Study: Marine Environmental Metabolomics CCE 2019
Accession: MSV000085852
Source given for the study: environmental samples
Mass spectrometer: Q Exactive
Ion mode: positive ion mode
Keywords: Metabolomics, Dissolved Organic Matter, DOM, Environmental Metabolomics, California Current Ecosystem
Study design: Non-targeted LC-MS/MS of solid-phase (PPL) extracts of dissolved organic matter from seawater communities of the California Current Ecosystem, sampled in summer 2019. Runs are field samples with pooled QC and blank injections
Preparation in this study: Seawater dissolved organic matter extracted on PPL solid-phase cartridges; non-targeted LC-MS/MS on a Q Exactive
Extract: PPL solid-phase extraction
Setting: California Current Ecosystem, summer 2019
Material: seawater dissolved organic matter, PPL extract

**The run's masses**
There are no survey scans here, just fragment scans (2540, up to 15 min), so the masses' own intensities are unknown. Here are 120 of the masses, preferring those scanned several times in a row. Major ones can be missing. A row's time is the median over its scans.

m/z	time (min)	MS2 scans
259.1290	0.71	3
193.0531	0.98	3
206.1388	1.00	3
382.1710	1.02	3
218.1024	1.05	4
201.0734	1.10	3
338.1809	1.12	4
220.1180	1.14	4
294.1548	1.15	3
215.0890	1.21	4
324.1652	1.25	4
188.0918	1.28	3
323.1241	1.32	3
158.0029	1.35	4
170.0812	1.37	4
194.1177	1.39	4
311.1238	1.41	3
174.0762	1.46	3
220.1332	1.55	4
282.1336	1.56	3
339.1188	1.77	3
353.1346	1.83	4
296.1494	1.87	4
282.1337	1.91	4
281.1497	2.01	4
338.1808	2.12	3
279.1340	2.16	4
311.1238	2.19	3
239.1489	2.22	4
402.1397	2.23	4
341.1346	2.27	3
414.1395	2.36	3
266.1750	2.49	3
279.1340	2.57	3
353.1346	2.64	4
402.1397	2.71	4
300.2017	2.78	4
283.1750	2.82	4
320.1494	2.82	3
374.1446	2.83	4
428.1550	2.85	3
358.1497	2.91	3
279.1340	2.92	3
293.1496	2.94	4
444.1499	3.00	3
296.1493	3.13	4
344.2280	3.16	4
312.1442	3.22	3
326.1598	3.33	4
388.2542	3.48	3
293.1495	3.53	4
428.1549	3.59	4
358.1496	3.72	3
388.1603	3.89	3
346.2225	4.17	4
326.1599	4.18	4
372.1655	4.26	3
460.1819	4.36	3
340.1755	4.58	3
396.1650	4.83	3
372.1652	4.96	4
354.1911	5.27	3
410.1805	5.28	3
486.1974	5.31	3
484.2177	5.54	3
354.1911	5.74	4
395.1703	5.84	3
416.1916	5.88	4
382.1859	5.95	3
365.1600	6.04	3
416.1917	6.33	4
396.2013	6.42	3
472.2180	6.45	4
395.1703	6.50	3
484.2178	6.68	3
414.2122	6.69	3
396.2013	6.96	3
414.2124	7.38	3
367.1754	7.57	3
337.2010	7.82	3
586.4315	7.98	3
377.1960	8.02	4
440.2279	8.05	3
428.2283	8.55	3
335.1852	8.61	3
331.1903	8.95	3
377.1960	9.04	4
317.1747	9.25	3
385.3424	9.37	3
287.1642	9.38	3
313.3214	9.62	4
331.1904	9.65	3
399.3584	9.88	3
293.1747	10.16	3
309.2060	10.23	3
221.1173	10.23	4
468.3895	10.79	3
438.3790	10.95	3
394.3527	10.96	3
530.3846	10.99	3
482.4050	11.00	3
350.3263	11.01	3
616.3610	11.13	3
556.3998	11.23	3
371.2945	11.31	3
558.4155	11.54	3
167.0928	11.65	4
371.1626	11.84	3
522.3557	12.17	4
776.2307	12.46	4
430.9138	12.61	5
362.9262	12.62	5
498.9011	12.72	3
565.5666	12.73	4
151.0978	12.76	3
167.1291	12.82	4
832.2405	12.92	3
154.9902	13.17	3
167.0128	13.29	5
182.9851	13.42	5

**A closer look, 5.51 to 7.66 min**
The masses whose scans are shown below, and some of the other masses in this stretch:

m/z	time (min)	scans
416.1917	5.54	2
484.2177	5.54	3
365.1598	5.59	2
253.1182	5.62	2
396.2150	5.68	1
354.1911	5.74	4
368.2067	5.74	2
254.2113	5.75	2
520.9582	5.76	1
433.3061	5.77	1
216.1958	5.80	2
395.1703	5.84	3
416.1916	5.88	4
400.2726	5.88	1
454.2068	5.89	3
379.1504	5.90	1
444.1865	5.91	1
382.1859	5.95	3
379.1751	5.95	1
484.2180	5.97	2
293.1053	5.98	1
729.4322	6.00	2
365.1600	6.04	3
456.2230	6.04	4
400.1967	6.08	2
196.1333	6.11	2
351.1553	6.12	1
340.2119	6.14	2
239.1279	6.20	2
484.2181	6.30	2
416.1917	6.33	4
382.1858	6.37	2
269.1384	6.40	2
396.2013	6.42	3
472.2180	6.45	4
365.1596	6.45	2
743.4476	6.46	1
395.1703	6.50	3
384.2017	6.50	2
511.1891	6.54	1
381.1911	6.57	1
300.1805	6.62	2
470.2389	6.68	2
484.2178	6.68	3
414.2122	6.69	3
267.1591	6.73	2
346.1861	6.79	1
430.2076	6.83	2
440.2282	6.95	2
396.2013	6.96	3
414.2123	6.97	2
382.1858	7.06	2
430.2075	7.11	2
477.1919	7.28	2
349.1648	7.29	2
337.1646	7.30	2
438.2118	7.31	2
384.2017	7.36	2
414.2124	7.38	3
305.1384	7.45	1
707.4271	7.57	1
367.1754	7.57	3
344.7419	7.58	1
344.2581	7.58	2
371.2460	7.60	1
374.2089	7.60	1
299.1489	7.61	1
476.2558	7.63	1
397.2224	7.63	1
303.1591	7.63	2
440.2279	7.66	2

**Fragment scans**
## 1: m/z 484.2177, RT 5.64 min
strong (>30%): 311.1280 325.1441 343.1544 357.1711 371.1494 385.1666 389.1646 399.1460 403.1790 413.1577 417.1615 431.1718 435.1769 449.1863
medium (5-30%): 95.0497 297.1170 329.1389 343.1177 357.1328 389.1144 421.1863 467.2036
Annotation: By mass alone: 95.0497 C6H7O+.

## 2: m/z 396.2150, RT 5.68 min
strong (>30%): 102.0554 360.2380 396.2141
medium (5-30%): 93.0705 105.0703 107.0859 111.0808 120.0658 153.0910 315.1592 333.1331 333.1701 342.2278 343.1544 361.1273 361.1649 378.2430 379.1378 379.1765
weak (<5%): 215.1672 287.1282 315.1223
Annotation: Losses from the precursor: HCl to 360.2380. By mass alone: 120.0658 C4H10NO3+, 111.0808 C7H11O+, 107.0859 C8H11+, 105.0703 C8H9+, 102.0554 C4H8NO2+, 93.0705 C7H9+.

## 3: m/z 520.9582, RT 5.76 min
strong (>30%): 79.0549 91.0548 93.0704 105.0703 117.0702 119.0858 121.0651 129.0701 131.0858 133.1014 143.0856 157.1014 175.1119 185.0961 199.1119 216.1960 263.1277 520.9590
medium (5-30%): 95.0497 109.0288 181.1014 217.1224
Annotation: By mass alone: 157.1014 C12H13+, 143.0856 C11H11+, 131.0858 C10H11+, 129.0701 C10H9+, 121.0651 C8H9O+, 119.0858 C9H11+, 117.0702 C9H9+, 109.0288 C6H5O2+, 105.0703 C8H9+, 95.0497 C6H7O+, 93.0704 C7H9+, 91.0548 C7H7+, 79.0549 C6H7+. Possible markers: 91.0548 (benzyl or tropylium).

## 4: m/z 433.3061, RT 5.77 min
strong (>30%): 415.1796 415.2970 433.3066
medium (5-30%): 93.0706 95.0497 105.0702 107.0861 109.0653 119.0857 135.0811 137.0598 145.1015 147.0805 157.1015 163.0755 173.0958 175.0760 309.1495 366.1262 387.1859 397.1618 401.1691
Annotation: Ion formula probably C25H41N2O4+. (p = 0.85).
Peak assignments: 433.3066: precursor; 415.2970: C25H39N2O3+; 175.0760: C11H11O2+; 173.0958: C12H13O+; 163.0755: C10H11O2+; 157.1015: C12H13+; 147.0805: C10H11O+; 137.0598: C8H9O2+; 135.0811: C9H11O+; 119.0857: C9H11+; 109.0653: C7H9O+; 107.0861: C8H11+; 105.0702: C8H9+; 95.0497: C6H7O+; 93.0706: C7H9+

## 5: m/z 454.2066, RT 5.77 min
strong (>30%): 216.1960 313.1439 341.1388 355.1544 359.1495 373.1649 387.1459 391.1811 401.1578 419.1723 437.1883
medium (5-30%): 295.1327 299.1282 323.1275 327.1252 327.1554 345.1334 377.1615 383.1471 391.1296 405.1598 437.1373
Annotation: Ion formula probably C22H32NO9+. (p = 0.53).
Peak assignments: 419.1723: C22H27O8+; 387.1459: C21H23O7+; 377.1615: C20H25O7+; 373.1649: C21H25O6+; 359.1495: C20H23O6+; 355.1544: C21H23O5+; 345.1334: C19H21O6+; 341.1388: C20H21O5+; 323.1275: C20H19O4+; 313.1439: C19H21O4+; 295.1327: C19H19O3+; 216.1960: C12H26NO2+

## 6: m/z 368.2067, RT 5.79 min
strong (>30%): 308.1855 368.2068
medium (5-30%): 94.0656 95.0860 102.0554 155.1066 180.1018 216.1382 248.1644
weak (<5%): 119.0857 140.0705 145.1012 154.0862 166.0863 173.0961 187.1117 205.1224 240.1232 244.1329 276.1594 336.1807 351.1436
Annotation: C19H30NO6+; most likely C19H29NO6 as [M+H]+. No structure assigned. (p = 0.78).
Peak assignments: 368.2068: precursor; 308.1855: C17H26NO4+; 248.1644: C15H22NO2+; 216.1382: C14H18NO+; 205.1224: C13H17O2+; 187.1117: C13H15O+; 180.1018: C10H14NO2+; 155.1066: C9H15O2+; 119.0857: C9H11+; 102.0554: C4H8NO2+; 95.0860: C7H11+; 94.0656: C6H8N+

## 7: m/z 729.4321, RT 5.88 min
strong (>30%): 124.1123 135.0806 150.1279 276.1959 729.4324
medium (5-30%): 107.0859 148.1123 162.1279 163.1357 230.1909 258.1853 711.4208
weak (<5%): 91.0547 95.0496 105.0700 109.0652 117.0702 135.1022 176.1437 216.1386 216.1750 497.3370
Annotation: Ion formula probably C40H61N2O10+. (p = 0.56).
Peak assignments: 729.4324: precursor; 711.4208: C40H59N2O9+; 497.3370: C30H45N2O4+; 276.1959: C17H26NO2+; 258.1853: C17H24NO+; 230.1909: C16H24N+; 216.1750: C15H22N+; 176.1437: C12H18N+; 162.1279: C11H16N+; 150.1279: C10H16N+; 148.1123: C10H14N+; 135.0806: C9H11O+; 124.1123: C8H14N+; 107.0859: C8H11+

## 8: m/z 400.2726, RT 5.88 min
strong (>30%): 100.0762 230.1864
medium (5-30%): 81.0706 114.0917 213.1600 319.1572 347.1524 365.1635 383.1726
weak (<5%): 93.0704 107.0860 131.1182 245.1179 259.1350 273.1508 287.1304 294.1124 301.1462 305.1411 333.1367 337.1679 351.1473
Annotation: By mass alone: 114.0917 C6H12NO+, 100.0762 C5H10NO+, 81.0706 C6H9+. Formula candidates: C21H39ClN3O2+ 0.14.

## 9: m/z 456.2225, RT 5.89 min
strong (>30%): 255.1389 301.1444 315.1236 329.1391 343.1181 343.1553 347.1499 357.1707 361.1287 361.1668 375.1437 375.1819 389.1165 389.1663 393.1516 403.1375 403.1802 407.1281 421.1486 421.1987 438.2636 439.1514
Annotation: Composition C22H34NO9+; not identified further.

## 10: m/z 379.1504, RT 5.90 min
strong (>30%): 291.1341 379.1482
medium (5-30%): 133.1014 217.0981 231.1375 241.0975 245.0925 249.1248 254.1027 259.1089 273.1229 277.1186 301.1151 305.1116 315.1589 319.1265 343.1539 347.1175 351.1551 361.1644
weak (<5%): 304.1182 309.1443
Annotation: Losses from the precursor: CO to 351.1551, C6H10O5 to 217.0981.

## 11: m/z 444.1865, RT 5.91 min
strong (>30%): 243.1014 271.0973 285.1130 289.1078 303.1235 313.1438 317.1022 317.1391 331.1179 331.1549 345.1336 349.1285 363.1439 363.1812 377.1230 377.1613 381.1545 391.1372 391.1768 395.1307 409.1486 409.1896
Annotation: C20H30NO10+; most likely C20H26O10 as [M+NH4]+. No structure assigned. (p = 0.97).
Peak assignments: 381.1545: C19H25O8+; 377.1230: C19H21O8+; 363.1439: C19H23O7+; 349.1285: C18H21O7+; 345.1336: C19H21O6+; 331.1549: C19H23O5+; 331.1179: C18H19O6+; 317.1391: C18H21O5+; 317.1022: C17H17O6+; 313.1438: C19H21O4+; 303.1235: C17H19O5+; 285.1130: C17H17O4+; 243.1014: C15H15O3+

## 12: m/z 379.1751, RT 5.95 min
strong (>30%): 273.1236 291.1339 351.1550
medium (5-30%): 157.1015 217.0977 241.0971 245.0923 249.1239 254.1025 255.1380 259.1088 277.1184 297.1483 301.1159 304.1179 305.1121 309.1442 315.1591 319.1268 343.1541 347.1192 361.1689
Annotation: Composition C20H27O7+; not identified further. This scan alone may not settle the call. Much of the strong signal is not assigned to this ion.

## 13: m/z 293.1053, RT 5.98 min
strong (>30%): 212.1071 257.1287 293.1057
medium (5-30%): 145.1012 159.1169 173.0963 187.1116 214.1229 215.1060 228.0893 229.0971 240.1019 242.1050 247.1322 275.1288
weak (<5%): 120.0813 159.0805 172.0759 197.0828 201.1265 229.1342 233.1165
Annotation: C15H18ClN2O2+; most likely C15H17ClN2O2 as [M+H]+. No structure assigned. (p = 0.74).
Peak assignments: 293.1057: precursor; 257.1287: C15H17N2O2+; 229.1342: C14H17N2O+; 229.0971: C13H13N2O2+; 214.1229: C14H16NO+; 212.1071: C14H14NO+; 187.1116: C13H15O+; 173.0963: C12H13O+; 172.0759: C11H10NO+; 159.1169: C12H15+; 120.0813: C8H10N+

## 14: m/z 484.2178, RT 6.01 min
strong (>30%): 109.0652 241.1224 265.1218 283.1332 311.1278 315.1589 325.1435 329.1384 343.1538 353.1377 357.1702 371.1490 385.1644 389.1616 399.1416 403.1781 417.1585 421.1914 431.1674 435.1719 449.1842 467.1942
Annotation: C23H34NO10+; most likely C23H30O10 as [M+NH4]+. No structure assigned. (p = 0.94).
Peak assignments: 389.1616: C21H25O7+; 385.1644: C22H25O6+; 371.1490: C21H23O6+; 357.1702: C21H25O5+; 343.1538: C20H23O5+; 325.1435: C20H21O4+; 315.1589: C19H23O4+; 241.1224: C16H17O2+; 109.0652: C7H9O+

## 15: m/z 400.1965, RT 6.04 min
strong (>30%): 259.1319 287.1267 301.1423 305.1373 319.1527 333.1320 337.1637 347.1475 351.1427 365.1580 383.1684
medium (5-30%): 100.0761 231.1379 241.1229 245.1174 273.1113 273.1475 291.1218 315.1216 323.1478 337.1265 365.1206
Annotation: Composition C19H30NO8+; not identified further. This scan alone may not settle the call.

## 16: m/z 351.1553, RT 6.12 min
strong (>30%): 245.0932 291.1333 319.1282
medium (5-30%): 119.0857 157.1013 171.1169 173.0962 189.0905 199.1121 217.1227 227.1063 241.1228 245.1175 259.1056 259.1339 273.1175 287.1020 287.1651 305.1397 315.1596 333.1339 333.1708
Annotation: By mass alone: 171.1169 C13H15+, 157.1013 C12H13+, 119.0857 C9H11+.

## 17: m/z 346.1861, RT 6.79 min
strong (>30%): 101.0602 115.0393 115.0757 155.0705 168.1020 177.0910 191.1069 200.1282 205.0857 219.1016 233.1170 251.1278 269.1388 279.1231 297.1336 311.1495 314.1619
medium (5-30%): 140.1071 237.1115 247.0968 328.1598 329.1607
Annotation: Composition C16H28NO7+; not identified further. (p = 0.94).
Peak assignments: 329.1607: C16H25O7+; 311.1495: C16H23O6+; 297.1336: C15H21O6+; 279.1231: C15H19O5+; 269.1388: C14H21O5+; 251.1278: C14H19O4+; 247.0968: C14H15O4+; 233.1170: C14H17O3+; 219.1016: C13H15O3+; 200.1282: C10H18NO3+; 177.0910: C11H13O2+; 168.1020: C9H14NO2+; 155.0705: C8H11O3+; 115.0757: C6H11O2+; 115.0393: C5H7O3+; 101.0602: C5H9O2+

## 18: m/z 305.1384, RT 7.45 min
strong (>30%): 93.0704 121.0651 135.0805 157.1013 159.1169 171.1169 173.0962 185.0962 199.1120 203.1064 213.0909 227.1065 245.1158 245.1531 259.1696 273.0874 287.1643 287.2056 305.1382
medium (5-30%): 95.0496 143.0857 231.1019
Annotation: Composition C17H21O5+; not identified further. (p = 1.00).
Peak assignments: 305.1382: precursor; 231.1019: C14H15O3+; 227.1065: C15H15O2+; 213.0909: C14H13O2+; 203.1064: C13H15O2+; 199.1120: C14H15O+; 185.0962: C13H13O+; 173.0962: C12H13O+; 171.1169: C13H15+; 159.1169: C12H15+; 157.1013: C12H13+; 143.0857: C11H11+; 135.0805: C9H11O+; 121.0651: C8H9O+; 95.0496: C6H7O+; 93.0704: C7H9+

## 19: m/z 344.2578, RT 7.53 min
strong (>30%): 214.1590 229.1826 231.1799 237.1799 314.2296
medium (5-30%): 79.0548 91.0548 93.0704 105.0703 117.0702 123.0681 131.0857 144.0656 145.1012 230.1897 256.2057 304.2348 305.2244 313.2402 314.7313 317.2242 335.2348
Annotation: Ion formula probably C22H34NO2+. This scan alone may not settle the call. (p = 0.82).
Peak assignments: 313.2402: C21H31NO+•; 256.2057: C18H26N+; 229.1826: C16H23N+•; 214.1590: C15H20N+; 131.0857: C10H11+; 123.0681: C7H9NO+•; 117.0702: C9H9+; 105.0703: C8H9+; 93.0704: C7H9+; 91.0548: C7H7+; 79.0548: C6H7+

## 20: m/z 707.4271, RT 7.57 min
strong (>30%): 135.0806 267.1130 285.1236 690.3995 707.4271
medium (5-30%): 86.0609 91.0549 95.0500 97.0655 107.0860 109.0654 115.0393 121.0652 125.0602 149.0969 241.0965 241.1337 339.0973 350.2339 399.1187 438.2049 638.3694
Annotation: Formula candidates: C41H59N2O8+ 0.58; C33H63N4O10S+ 0.09. Under C41H59N2O8+: assigned product ions: 690.3995 C41H56NO8+, 638.3694 C37H52NO8+, 399.1187 C20H19N2O7+, 350.2339 C20H32NO4+, 339.0973 C18H15N2O5+, 285.1236 C16H17N2O3+, 267.1130 C16H15N2O2+, 241.1337 C15H17N2O+, 149.0969 C10H13O+, 135.0806 C9H11O+, 125.0602 C7H9O2+, 121.0652 C8H9O+, 115.0393 C5H7O3+, 109.0654 C7H9O+, 107.0860 C8H11+, 97.0655 C6H9O+, 95.0500 C6H7O+, 91.0549 C7H7+, 86.0609 C4H8NO+.

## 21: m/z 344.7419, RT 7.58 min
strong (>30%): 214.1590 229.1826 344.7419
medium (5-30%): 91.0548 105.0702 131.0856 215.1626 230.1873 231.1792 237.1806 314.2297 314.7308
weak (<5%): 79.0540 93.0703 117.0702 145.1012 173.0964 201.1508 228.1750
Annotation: By mass alone: 131.0856 C10H11+, 105.0702 C8H9+, 93.0703 C7H9+, 91.0548 C7H7+, 79.0540 C6H7+.

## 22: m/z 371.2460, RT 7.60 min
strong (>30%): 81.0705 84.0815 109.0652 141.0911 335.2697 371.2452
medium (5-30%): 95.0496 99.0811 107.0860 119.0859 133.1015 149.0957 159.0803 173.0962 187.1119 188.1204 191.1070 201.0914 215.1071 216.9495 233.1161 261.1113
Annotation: Losses from the precursor: HCl to 335.2697. By mass alone: 159.0803 C11H11O+, 141.0911 C8H13O2+, 119.0859 C9H11+, 109.0652 C7H9O+, 107.0860 C8H11+, 99.0811 C6H11O+, 95.0496 C6H7O+, 84.0815 C5H10N+, 81.0705 C6H9+. Possible markers: 84.0815 (lysine or pipecolate immonium).

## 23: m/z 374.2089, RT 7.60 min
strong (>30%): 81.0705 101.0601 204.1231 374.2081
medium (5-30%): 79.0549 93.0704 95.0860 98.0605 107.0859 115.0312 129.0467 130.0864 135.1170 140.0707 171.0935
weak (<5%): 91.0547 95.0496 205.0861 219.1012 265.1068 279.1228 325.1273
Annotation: By mass alone: 140.0707 C7H10NO2+, 135.1170 C10H15+, 130.0864 C6H12NO2+, 107.0859 C8H11+, 101.0601 C5H9O2+, 98.0605 C5H8NO+, 95.0860 C7H11+, 93.0704 C7H9+, 81.0705 C6H9+, 79.0549 C6H7+. Formula candidates: C18H33NO5P+ 0.09.

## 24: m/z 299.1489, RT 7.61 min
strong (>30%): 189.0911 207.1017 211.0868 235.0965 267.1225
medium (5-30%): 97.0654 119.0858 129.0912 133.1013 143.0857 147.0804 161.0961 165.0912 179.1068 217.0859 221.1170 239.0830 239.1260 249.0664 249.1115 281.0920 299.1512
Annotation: C15H23O6+; most likely C15H22O6 as [M+H]+. No structure assigned. (p = 0.89).
Peak assignments: 299.1512: precursor; 267.1225: C14H19O5+; 235.0965: C13H15O4+; 221.1170: C13H17O3+; 217.0859: C13H13O3+; 207.1017: C12H15O3+; 189.0911: C12H13O2+; 179.1068: C11H15O2+; 165.0912: C10H13O2+; 161.0961: C11H13O+; 147.0804: C10H11O+; 143.0857: C11H11+; 129.0912: C7H13O2+; 119.0858: C9H11+; 97.0654: C6H9O+

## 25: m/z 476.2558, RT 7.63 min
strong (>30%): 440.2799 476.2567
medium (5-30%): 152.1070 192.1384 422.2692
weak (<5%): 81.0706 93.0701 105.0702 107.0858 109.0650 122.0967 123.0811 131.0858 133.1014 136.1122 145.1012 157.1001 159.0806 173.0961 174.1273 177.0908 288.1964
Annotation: Losses from the precursor: HCl to 440.2799. By mass alone: 152.1070 C9H14NO+, 136.1122 C9H14N+.

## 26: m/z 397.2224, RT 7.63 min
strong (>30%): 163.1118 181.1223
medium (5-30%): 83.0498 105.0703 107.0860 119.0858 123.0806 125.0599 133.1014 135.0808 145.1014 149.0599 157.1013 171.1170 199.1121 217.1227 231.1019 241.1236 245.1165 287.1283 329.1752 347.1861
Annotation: Ion formula probably C21H33O7+. (p = 0.77).
Peak assignments: 347.1861: C20H27O5+; 329.1752: C20H25O4+; 217.1227: C14H17O2+; 199.1121: C14H15O+; 181.1223: C11H17O2+; 171.1170: C13H15+; 163.1118: C11H15O+; 157.1013: C12H13+; 149.0599: C9H9O2+; 135.0808: C9H11O+; 125.0599: C7H9O2+; 123.0806: C8H11O+; 119.0858: C9H11+; 107.0860: C8H11+; 105.0703: C8H9+; 83.0498: C5H7O+

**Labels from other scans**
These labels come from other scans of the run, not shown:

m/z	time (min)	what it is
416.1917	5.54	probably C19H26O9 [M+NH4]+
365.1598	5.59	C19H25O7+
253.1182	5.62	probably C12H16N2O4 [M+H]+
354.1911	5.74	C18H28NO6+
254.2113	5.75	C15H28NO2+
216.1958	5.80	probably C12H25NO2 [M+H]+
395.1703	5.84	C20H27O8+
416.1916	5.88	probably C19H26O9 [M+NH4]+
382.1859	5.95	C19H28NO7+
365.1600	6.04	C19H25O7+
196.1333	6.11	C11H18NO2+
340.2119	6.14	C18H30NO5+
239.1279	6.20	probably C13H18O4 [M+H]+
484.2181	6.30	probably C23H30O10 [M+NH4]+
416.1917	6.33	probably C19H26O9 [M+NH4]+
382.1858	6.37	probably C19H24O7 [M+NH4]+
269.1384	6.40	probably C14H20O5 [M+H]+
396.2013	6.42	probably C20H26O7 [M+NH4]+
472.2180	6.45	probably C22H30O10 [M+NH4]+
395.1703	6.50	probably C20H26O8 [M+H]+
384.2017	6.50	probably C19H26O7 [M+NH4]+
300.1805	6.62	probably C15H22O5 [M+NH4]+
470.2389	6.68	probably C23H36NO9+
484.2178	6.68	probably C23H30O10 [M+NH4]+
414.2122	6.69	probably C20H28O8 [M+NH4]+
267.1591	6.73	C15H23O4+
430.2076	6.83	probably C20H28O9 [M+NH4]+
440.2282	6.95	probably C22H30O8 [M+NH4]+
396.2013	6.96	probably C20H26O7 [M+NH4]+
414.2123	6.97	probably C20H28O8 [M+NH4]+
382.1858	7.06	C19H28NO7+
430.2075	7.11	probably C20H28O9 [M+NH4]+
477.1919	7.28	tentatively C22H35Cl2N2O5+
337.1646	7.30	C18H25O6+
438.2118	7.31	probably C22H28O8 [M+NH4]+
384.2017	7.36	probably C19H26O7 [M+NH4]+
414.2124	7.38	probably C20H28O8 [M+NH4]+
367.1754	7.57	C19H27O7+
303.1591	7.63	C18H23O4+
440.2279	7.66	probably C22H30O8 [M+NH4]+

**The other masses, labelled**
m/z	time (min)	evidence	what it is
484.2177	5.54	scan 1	unassigned
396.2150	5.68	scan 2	unassigned
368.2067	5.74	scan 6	probably C19H29NO6 [M+H]+
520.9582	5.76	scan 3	unassigned
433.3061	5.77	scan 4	tentatively C25H41N2O4+
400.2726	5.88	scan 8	unassigned
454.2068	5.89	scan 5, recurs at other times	tentatively C22H32NO9+ (perhaps background, or a peak's tail)
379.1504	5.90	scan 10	unassigned
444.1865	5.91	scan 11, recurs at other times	probably C20H26O10 [M+NH4]+ (perhaps background, or a peak's tail)
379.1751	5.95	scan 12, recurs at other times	probably C20H27O7+ (the spectrum may be mixed) (perhaps background, or a peak's tail)
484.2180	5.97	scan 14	probably C23H30O10 [M+NH4]+
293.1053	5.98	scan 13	probably C15H17ClN2O2 [M+H]+
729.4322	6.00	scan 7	tentatively C40H61N2O10+
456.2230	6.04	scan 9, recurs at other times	probably C22H34NO9+ (perhaps background, or a peak's tail)
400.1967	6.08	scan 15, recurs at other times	probably C19H30NO8+ (perhaps background, or a peak's tail)
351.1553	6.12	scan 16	unassigned
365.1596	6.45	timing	probably [M+H]+ of the molecule that gives 382.1858 (C19H24O7)
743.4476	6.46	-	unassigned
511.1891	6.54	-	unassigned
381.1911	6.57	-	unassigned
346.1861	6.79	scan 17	C16H28NO7+
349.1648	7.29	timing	probably [M+H-H2O]+ of the molecule that gives 384.2017 (C19H26O7)
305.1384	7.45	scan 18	C17H21O5+
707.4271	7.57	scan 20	unassigned
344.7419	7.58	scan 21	unassigned
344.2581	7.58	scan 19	tentatively C22H34NO2+
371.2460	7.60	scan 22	unassigned
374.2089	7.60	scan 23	unassigned
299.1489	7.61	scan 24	probably C15H22O6 [M+H]+
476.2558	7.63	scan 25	unassigned
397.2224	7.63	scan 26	tentatively C21H33O7+

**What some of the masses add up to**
- At 6.37 min, 2 masses probably come from one molecule, C19H24O7: 382.1858 [M+NH4]+ and 365.1596 [M+H]+.
- At 7.36 min, 2 masses probably come from one molecule, C19H26O7: 384.2017 [M+NH4]+ and 349.1648 [M+H-H2O]+.